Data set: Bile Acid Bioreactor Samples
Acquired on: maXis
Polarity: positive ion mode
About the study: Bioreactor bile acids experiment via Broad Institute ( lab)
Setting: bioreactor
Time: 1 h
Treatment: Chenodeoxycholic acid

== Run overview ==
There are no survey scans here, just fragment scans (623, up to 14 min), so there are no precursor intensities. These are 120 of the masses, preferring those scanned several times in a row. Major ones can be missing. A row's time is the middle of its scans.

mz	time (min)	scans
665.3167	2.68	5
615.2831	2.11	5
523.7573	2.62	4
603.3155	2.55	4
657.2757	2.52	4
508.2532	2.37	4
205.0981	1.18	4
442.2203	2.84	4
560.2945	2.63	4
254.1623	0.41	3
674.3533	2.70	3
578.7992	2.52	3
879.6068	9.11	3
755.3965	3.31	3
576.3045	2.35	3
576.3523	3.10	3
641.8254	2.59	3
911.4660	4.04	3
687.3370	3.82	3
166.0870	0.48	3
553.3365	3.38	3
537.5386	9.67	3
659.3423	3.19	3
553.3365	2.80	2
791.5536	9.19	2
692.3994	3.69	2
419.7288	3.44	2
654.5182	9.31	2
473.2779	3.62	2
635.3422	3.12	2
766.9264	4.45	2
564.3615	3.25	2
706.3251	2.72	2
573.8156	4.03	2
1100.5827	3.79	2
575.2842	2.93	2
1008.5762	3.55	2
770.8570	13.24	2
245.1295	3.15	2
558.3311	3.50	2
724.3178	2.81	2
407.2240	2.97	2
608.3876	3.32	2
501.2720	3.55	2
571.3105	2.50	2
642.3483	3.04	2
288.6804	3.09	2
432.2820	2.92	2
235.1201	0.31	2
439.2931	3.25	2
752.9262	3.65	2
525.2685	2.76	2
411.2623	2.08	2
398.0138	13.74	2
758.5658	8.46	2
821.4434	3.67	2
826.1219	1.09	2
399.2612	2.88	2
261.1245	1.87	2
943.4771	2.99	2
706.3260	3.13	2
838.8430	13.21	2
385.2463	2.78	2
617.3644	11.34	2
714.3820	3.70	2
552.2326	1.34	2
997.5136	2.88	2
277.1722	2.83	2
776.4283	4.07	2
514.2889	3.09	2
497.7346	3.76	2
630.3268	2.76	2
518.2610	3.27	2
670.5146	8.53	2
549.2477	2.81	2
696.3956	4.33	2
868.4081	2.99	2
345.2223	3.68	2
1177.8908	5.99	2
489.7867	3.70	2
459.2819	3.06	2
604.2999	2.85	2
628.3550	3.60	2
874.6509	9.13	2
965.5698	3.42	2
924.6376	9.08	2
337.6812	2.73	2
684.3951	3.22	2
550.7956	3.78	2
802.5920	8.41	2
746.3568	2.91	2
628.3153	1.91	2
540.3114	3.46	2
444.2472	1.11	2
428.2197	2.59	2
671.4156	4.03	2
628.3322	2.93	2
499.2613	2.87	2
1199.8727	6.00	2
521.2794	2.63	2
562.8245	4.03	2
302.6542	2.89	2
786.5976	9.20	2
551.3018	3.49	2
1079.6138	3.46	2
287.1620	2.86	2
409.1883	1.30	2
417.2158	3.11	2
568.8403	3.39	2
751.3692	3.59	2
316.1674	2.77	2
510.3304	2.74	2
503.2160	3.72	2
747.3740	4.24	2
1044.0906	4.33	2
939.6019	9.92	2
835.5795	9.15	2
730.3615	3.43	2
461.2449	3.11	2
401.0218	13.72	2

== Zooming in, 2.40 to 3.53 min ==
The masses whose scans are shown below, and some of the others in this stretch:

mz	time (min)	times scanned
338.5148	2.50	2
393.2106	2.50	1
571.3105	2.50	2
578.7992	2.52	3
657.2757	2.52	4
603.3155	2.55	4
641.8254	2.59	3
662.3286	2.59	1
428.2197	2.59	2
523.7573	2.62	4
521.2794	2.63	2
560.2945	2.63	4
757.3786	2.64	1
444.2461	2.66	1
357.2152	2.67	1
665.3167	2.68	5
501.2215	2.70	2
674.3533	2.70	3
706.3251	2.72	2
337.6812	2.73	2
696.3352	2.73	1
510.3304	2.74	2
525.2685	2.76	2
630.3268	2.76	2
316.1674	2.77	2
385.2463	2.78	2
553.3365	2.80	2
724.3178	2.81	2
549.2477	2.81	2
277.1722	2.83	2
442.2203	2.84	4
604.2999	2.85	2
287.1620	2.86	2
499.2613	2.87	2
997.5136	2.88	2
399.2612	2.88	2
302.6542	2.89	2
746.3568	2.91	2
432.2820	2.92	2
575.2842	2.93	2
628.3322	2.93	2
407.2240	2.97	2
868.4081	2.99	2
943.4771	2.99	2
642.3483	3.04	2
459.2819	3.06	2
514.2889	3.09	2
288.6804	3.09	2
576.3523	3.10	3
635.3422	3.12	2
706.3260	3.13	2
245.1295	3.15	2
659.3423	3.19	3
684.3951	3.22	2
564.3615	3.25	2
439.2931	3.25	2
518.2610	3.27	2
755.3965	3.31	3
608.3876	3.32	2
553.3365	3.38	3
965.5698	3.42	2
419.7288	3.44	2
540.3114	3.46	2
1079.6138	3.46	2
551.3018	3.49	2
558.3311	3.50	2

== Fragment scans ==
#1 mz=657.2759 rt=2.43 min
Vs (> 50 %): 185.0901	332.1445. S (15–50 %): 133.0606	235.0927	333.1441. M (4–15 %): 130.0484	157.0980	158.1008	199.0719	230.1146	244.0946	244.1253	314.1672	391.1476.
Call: Best ion formula, uncertain: C27H41N6O13+. A better scan would help confirm this.
Candidates for C27H40N6O13 [M+H]+, with the chance of each: CC(C)C(NC(=O)C(CC(=O)O)NC(=O)C1CCC(=O)N1)C(=O)N1CCCC1C(=O)NC(CO)C(=O)NC(CCC(=O)O)C(=O)O (in silico): 0.14; not listed: 0.86
Assigned peaks: 333.1441: C17H21N2O5+; 332.1445: C13H22N3O7+; 314.1672: C9H24N5O7+; 244.1253: C5H18N5O6+; 185.0901: C6H11N5O2+•; 157.0980: C7H13N2O2+; 133.0606: C4H9N2O3+

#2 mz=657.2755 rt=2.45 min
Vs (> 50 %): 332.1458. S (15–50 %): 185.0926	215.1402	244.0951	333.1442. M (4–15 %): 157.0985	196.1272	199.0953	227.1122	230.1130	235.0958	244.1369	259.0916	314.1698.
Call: Ion C27H41N6O13+, likely [M+H]+ of C27H40N6O13; structure open. A better scan would help confirm this.
Candidates for C27H40N6O13 [M+H]+, with the chance of each: CC(C)C(NC(=O)C(CC(=O)O)NC(=O)C1CCC(=O)N1)C(=O)N1CCCC1C(=O)NC(CO)C(=O)NC(CCC(=O)O)C(=O)O (in silico): 0.18; not listed: 0.82
Assigned peaks: 333.1442: C17H21N2O5+; 332.1458: C13H22N3O7+; 259.0916: C10H15N2O6+; 244.0951: C12H12N4O2+•; 235.0958: C13H15O4+; 230.1130: C9H16N3O4+; 227.1122: C8H19O7+; 185.0926: C8H13N2O3+

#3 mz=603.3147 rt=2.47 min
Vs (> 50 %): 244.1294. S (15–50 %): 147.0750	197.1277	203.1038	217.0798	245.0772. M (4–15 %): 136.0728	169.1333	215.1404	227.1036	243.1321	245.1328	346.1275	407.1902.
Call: Likely CC(C)C(N)C(=O)N1CCCC1C(=O)NC(Cc1ccc(O)cc1)C(=O)N1CCCC1C(=O)NC(CCC(N)=O)C(=O)O or a close isomer (C29H42N6O8, [M+H]+).
Assigned peaks: 346.1275: C18H20NO6+; 244.1294: C10H18N3O4+; 243.1321: C9H17N5O3+•; 227.1036: C11H11N6+; 217.0798: C6H11N5O4+•; 203.1038: C9H11N6+; 197.1277: C10H17N2O2+; 169.1333: C9H17N2O+

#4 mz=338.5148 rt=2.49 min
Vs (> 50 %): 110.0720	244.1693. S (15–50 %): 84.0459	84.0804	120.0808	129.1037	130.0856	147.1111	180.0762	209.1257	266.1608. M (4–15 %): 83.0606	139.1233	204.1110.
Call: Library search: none. Formula: undetermined. Low-mass fragments fit 120.0808 C8H10N+, 84.0804 C5H10N+, 83.0606 C4H7N2+.

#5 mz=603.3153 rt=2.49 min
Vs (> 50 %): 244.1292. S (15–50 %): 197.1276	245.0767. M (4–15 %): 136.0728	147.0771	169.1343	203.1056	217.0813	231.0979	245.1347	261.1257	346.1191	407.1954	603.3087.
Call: Likely CC(C)C(N)C(=O)N1CCCC1C(=O)NC(Cc1ccc(O)cc1)C(=O)N1CCCC1C(=O)NC(CCC(N)=O)C(=O)O or a close isomer (C29H42N6O8, [M+H]+).
Assigned peaks: 603.3087: C29H43N6O8+ (precursor); 407.1954: C24H27N2O4+ loss of C5H16N4O4; 245.0767: C9H13N2O6+; 244.1292: C10H18N3O4+; 217.0813: C8H13N2O5+; 203.1056: C13H15O2+; 197.1276: C10H17N2O2+; 169.1343: C9H17N2O+; 147.0771: C5H11N2O3+

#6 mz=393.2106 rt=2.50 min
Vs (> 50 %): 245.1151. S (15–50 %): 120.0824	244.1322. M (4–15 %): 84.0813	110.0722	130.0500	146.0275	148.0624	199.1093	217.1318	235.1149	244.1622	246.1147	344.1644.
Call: Best ion formula, uncertain: C23H26FN4O+. Much of the strong signal is not assigned to this ion.

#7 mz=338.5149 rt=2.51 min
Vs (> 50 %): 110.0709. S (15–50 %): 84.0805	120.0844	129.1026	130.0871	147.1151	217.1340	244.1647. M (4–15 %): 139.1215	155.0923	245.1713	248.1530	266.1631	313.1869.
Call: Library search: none. Formula: undetermined. Low-mass fragments fit 129.1026 C6H13N2O+, 110.0709 C5H8N3+, 84.0805 C5H10N+.

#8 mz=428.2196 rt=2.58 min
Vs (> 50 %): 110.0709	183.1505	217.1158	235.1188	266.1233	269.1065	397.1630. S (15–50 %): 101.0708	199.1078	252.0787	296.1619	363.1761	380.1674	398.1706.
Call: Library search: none. Formula: undetermined. Low-mass fragments fit 110.0709 C5H8N3+, 101.0708 C4H9N2O+.

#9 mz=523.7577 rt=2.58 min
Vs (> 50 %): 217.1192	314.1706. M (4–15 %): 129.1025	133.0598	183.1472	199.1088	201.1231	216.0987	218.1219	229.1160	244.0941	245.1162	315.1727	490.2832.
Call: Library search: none. Formula: undetermined. Low-mass fragments fit 129.1025 C6H13N2O+.

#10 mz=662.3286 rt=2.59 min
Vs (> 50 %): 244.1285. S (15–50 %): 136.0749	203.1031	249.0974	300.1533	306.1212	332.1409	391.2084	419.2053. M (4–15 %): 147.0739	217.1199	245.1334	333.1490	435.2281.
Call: Ion C29H44N9O9+, likely [M+H]+ of C29H43N9O9; structure open.
Candidates for C29H43N9O9 [M+H]+, with the chance of each: CCC(C)C(NC(=O)CNC(=O)C(Cc1cnc[nH]1)NC(=O)C1CCC(=O)N1)C(=O)N1CCCC1C(=O)NC(CCC(N)=O)C(=O)O (in silico): 0.13; not listed: 0.87
Assigned peaks: 333.1490: C22H21O3+; 332.1409: C8H22N5O9+; 306.1212: C14H12N9+; 300.1533: C9H18N9O3+; 244.1285: C10H18N3O4+; 217.1199: C10H13N6+; 136.0749: C8H10NO+

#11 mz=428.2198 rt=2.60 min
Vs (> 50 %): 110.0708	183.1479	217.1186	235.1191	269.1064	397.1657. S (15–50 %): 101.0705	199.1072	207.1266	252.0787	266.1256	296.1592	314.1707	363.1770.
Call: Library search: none. Formula: undetermined. Low-mass fragments fit 110.0708 C5H8N3+, 101.0705 C4H9N2O+.

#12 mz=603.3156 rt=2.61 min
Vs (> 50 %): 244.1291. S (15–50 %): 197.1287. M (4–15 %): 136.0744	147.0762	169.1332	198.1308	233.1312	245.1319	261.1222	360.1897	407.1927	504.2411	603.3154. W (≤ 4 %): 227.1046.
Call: Likely CC(C)C(N)C(=O)N1CCCC1C(=O)NC(Cc1ccc(O)cc1)C(=O)N1CCCC1C(=O)NC(CCC(N)=O)C(=O)O or a close isomer (C29H42N6O8, [M+H]+).
Assigned peaks: 603.3154: C29H43N6O8+ (precursor); 407.1927: C19H27N4O6+ loss of C10H16N2O2; 244.1291: C10H18N3O4+; 197.1287: C10H17N2O2+; 169.1332: C9H17N2O+; 147.0762: C5H11N2O3+

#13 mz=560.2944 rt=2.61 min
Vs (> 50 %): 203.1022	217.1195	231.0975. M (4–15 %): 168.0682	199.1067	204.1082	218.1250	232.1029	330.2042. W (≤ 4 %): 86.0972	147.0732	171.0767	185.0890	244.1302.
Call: Ion C24H42N5O10+, likely [M+H]+ of C24H41N5O10; structure open.
Candidates for C24H41N5O10 [M+H]+, with the chance of each: CCC(C)C(NC(=O)C(CCC(=O)O)NC(=O)C(N)C(C)O)C(=O)N1CCCC1C(=O)NC(C(=O)O)C(C)O (in silico): 0.12; CC(C)CC(NC(=O)C(CCC(=O)O)NC(=O)C(N)C(C)O)C(=O)N1CCCC1C(=O)NC(C(=O)O)C(C)O (in silico): 0.07; not listed: 0.81
Assigned peaks: 231.0975: C9H15N2O5+; 203.1022: C8H15N2O4+; 199.1067: C9H15N2O3+

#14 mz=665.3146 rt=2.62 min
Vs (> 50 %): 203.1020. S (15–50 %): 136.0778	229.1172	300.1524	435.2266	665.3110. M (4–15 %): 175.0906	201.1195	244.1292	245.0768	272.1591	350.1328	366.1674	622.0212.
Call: Ion C30H45N6O11+, likely [M+H]+ of C30H44N6O11; structure open.
Assigned peaks: 665.3110: C30H45N6O11+ (precursor); 435.2266: C26H31N2O4+; 272.1591: C10H20N6O3+•; 245.0768: C9H13N2O6+; 244.1292: C10H18N3O4+; 203.1020: C8H15N2O4+

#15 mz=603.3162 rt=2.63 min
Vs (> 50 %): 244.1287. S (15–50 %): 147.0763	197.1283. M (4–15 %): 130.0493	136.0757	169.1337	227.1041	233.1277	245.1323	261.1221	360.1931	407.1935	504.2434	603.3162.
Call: Likely CC(C)C(N)C(=O)N1CCCC1C(=O)NC(Cc1ccc(O)cc1)C(=O)N1CCCC1C(=O)NC(CCC(N)=O)C(=O)O or a close isomer (C29H42N6O8, [M+H]+). Class: Polypeptides.
Assigned peaks: 603.3162: C29H43N6O8+ (precursor); 504.2434: C24H34N5O7+ loss of C5H9NO; 244.1287: C10H18N3O4+; 233.1277: C13H17N2O2+; 227.1041: C11H11N6+; 197.1283: C10H17N2O2+; 169.1337: C9H17N2O+; 147.0763: C5H11N2O3+; 136.0757: C8H10NO+; 130.0493: C5H8NO3+

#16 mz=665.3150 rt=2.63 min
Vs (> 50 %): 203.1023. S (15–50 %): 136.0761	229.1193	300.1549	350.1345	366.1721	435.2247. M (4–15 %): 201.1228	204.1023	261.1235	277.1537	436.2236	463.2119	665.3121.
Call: Ion C30H45N6O11+, likely [M+H]+ of C30H44N6O11; structure open.
Assigned peaks: 665.3121: C30H45N6O11+ (precursor); 350.1345: C16H20N3O6+; 300.1549: C13H22N3O5+; 277.1537: C15H21N2O3+; 261.1235: C14H17N2O3+; 229.1193: C11H13N6+; 204.1023: C12H14NO2+; 203.1023: C8H15N2O4+; 201.1228: C9H17N2O3+; 136.0761: C8H10NO+

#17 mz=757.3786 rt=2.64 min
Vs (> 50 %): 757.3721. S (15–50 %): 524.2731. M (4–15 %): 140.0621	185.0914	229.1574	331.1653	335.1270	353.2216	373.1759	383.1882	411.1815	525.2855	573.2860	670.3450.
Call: Ion C32H53N8O13+, likely [M+H]+ of C32H52N8O13; structure open. A better scan would help confirm this.
Assigned peaks: 757.3721: C32H53N8O13+ (precursor); 573.2860: C24H41N6O10+ loss of C8H12N2O3; 383.1882: C12H27N6O8+; 353.2216: C22H29N2O2+; 229.1574: C14H19N3+•; 185.0914: C8H13N2O3+; 140.0621: C11H8+•

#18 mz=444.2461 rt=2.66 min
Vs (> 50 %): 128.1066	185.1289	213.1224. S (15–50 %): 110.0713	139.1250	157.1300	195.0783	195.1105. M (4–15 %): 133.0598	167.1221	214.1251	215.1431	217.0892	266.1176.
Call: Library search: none. Formula: undetermined. Low-mass fragments fit 128.1066 C7H14NO+, 110.0713 C5H8N3+.

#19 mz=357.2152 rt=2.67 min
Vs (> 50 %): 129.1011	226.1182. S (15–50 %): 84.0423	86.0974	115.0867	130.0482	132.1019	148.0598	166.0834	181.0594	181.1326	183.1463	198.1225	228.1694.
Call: Best ion formula, uncertain: C16H29N4O5+.
Assigned peaks: 226.1182: C10H16N3O3+ loss of C6H13NO2; 181.1326: C10H17N2O+ loss of C6H12N2O4; 148.0598: C5H10NO4+; 132.1019: C6H14NO2+; 115.0867: C5H11N2O+

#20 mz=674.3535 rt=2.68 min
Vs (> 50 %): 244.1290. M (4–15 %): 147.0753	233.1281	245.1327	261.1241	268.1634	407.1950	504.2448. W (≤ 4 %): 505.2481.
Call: [M+H]+ of C32H47N7O9; a weak lead is CC(N)C(=O)NC(C(=O)N1CCCC1C(=O)NC(Cc1ccc(O)cc1)C(=O)N1CCCC1C(=O)NC(CCC(N)=O)C(=O)O)C(C)C or something close to it.
Assigned peaks: 504.2448: C24H34N5O7+ loss of C8H14N2O2; 261.1241: C14H17N2O3+; 244.1290: C10H18N3O4+; 233.1281: C13H17N2O2+

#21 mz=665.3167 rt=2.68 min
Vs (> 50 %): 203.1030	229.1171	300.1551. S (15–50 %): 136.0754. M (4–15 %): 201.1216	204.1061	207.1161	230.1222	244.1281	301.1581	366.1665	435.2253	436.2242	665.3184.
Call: Ion C30H45N6O11+, likely [M+H]+ of C30H44N6O11; structure open. A better scan would help confirm this.
Assigned peaks: 665.3184: C30H45N6O11+ (precursor); 366.1665: C17H24N3O6+; 300.1551: C13H22N3O5+; 229.1171: C8H15N5O3+•; 207.1161: C16H15+; 136.0754: C8H10NO+

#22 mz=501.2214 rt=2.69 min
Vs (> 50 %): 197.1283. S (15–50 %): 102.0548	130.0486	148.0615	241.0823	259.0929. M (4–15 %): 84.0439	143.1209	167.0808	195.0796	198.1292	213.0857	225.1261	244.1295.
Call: Ion C21H33N4O10+, likely [M+H]+ of C21H32N4O10; structure open.
Candidates for C21H32N4O10 [M+H]+, with the chance of each: CC(C)CC(NC(=O)C1CCC(=O)N1)C(=O)NC(CCC(=O)O)C(=O)NC(CCC(=O)O)C(=O)O (in silico): 0.08; CCC(C)C(NC(=O)C1CCC(=O)N1)C(=O)NC(CCC(=O)O)C(=O)NC(CCC(=O)O)C(=O)O (in silico): 0.07; not listed: 0.85
Assigned peaks: 259.0929: C10H15N2O6+; 244.1295: C10H18N3O4+; 241.0823: C10H13N2O5+; 225.1261: C14H15N3+•; 197.1283: C10H17N2O2+; 195.0796: C14H11O+; 167.0808: C8H11N2O2+; 102.0548: C4H8NO2+; 84.0439: C4H6NO+

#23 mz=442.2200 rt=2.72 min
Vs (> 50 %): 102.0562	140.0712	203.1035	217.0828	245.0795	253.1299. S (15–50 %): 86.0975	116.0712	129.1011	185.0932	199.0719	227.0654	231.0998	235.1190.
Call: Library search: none. Formula: undetermined.

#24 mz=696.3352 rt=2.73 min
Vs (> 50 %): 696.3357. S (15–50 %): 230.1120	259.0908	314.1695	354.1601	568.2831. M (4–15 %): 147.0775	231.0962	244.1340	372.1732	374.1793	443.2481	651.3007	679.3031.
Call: Appears at about the same time as scan 20, and together they fit one molecule, C32H47N7O9, as [M+H]+ there and [M+Na]+ here. So this ion is probably C32H47N7NaO9+.
Assigned peaks: 696.3357: C32H47N7NaO9+ (precursor); 443.2481: C18H36N4NaO7+; 244.1340: C15H18NO2+; 231.0962: C8H12N6NaO+; 230.1120: C8H13N7Na+; 147.0775: C8H12NaO+

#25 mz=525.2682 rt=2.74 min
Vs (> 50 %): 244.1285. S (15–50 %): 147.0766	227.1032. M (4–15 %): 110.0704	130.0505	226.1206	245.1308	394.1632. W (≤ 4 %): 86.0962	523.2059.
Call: Ion C23H37N6O8+, likely [M+H]+ of C23H36N6O8; structure open. Class: Polypeptides.
Candidates for C23H36N6O8 [M+H]+, with the chance of each: CC(C)CC(NC(=O)CNC(=O)C1CCC(=O)N1)C(=O)N1CCCC1C(=O)NC(CCC(N)=O)C(=O)O (in silico): 0.06; CCC(C)C(NC(=O)CNC(=O)C1CCC(=O)N1)C(=O)N1CCCC1C(=O)NC(CCC(N)=O)C(=O)O (in silico): 0.04; not listed: 0.90
Assigned peaks: 244.1285: C10H18N3O4+; 147.0766: C5H11N2O3+; 130.0505: C5H8NO3+; 110.0704: C5H8N3+

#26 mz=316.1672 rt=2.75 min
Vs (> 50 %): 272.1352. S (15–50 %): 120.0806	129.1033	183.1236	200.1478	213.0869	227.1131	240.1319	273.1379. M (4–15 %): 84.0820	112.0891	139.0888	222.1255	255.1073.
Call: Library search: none. Formula: undetermined. Low-mass fragments fit 120.0806 C8H10N+.

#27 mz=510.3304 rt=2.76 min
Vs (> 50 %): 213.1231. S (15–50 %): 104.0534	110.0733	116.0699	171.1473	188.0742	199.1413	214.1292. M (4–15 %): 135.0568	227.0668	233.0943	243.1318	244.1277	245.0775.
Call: Likely CC(C)C(N)C(=O)NC(C(=O)NC(C(=O)N1CCCC1C(=O)N1CCCC1C(=O)O)C(C)C)C(C)C or a close isomer (C25H43N5O6, [M+H]+). Class: Polypeptides. A better scan would help confirm this.
Assigned peaks: 245.0775: C9H13N2O6+; 233.0943: C15H11N3+•; 227.0668: C9H11N2O5+; 213.1231: C10H17N2O3+; 116.0699: C5H10NO2+

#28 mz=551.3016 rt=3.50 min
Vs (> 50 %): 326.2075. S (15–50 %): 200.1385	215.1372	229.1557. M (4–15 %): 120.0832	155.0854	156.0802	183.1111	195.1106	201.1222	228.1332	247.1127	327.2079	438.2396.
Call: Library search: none. Formula: undetermined. Low-mass fragments fit 156.0802 C11H10N+, 155.0854 C12H11+.

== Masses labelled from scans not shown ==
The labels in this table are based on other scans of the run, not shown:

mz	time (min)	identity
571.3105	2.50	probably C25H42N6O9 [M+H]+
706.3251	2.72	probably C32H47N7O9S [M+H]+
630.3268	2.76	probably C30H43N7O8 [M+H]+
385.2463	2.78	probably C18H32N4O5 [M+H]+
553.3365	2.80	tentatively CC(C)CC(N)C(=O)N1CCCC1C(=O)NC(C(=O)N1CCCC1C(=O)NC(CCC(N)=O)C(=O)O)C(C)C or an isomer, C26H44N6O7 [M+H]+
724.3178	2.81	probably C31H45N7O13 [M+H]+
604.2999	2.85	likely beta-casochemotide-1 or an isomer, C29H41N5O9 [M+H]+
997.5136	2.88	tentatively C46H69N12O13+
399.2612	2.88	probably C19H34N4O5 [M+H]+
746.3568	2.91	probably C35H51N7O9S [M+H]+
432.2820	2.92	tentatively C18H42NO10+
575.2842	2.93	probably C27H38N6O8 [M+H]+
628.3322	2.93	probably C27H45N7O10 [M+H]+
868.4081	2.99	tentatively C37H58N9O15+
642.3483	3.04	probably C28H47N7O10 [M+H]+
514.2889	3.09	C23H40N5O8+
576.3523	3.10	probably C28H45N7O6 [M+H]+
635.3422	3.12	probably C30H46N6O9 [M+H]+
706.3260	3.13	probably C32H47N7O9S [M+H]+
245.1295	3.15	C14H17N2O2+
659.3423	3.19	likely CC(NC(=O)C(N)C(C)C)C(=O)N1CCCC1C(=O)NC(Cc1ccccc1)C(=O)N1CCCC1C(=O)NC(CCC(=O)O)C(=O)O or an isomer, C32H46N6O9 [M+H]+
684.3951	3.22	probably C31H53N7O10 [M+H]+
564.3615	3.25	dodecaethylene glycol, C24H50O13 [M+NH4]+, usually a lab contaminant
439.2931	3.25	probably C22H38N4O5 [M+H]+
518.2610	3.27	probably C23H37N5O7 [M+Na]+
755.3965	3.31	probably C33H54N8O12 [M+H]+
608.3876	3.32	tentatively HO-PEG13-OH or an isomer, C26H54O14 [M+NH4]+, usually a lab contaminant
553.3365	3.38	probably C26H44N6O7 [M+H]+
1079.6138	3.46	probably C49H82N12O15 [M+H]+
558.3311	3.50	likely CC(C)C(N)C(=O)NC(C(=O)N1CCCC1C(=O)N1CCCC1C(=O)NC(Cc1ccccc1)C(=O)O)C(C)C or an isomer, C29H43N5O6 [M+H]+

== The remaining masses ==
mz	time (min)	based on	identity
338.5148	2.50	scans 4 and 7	unknown
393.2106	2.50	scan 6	tentatively C23H26FN4O+ (the spectrum may be mixed)
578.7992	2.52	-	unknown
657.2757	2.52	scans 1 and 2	probably C27H40N6O13 [M+H]+
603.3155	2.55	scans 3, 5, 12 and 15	likely CC(C)C(N)C(=O)N1CCCC1C(=O)NC(Cc1ccc(O)cc1)C(=O)N1CCCC1C(=O)NC(CCC(N)=O)C(=O)O or an isomer, C29H42N6O8 [M+H]+
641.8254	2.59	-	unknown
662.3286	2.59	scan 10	probably C29H43N9O9 [M+H]+
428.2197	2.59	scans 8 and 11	unknown
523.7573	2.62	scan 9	unknown
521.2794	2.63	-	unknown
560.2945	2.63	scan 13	probably C24H41N5O10 [M+H]+
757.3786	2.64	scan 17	probably C32H52N8O13 [M+H]+
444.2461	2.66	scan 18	unknown
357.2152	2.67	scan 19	tentatively C16H29N4O5+
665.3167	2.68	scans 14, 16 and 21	probably C30H44N6O11 [M+H]+
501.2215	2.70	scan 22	probably C21H32N4O10 [M+H]+
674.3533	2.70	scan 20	tentatively CC(N)C(=O)NC(C(=O)N1CCCC1C(=O)NC(Cc1ccc(O)cc1)C(=O)N1CCCC1C(=O)NC(CCC(N)=O)C(=O)O)C(C)C or an isomer, C32H47N7O9 [M+H]+
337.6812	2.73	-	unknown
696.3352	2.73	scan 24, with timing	probably [M+Na]+ of the molecule that gives 674.3533 (C32H47N7O9)
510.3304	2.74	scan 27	likely CC(C)C(N)C(=O)NC(C(=O)NC(C(=O)N1CCCC1C(=O)N1CCCC1C(=O)O)C(C)C)C(C)C or an isomer, C25H43N5O6 [M+H]+
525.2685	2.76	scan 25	probably C23H36N6O8 [M+H]+
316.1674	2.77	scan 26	unknown
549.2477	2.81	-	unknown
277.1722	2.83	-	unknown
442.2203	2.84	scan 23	unknown
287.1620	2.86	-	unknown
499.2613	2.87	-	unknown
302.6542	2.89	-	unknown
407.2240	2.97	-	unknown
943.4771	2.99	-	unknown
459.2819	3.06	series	probably an ethoxylated polymer, one of a series with steps of C2H4O
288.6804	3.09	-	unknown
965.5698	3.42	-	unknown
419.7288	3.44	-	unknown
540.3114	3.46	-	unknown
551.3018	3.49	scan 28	unknown

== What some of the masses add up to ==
- At 2.70 min, 2 masses probably come from one molecule, tentatively CC(N)C(=O)NC(C(=O)N1CCCC1C(=O)NC(Cc1ccc(O)cc1)C(=O)N1CCCC1C(=O)NC(CCC(N)=O)C(=O)O)C(C)C or an isomer (C32H47N7O9): 674.3533 [M+H]+ and 696.3352 [M+Na]+.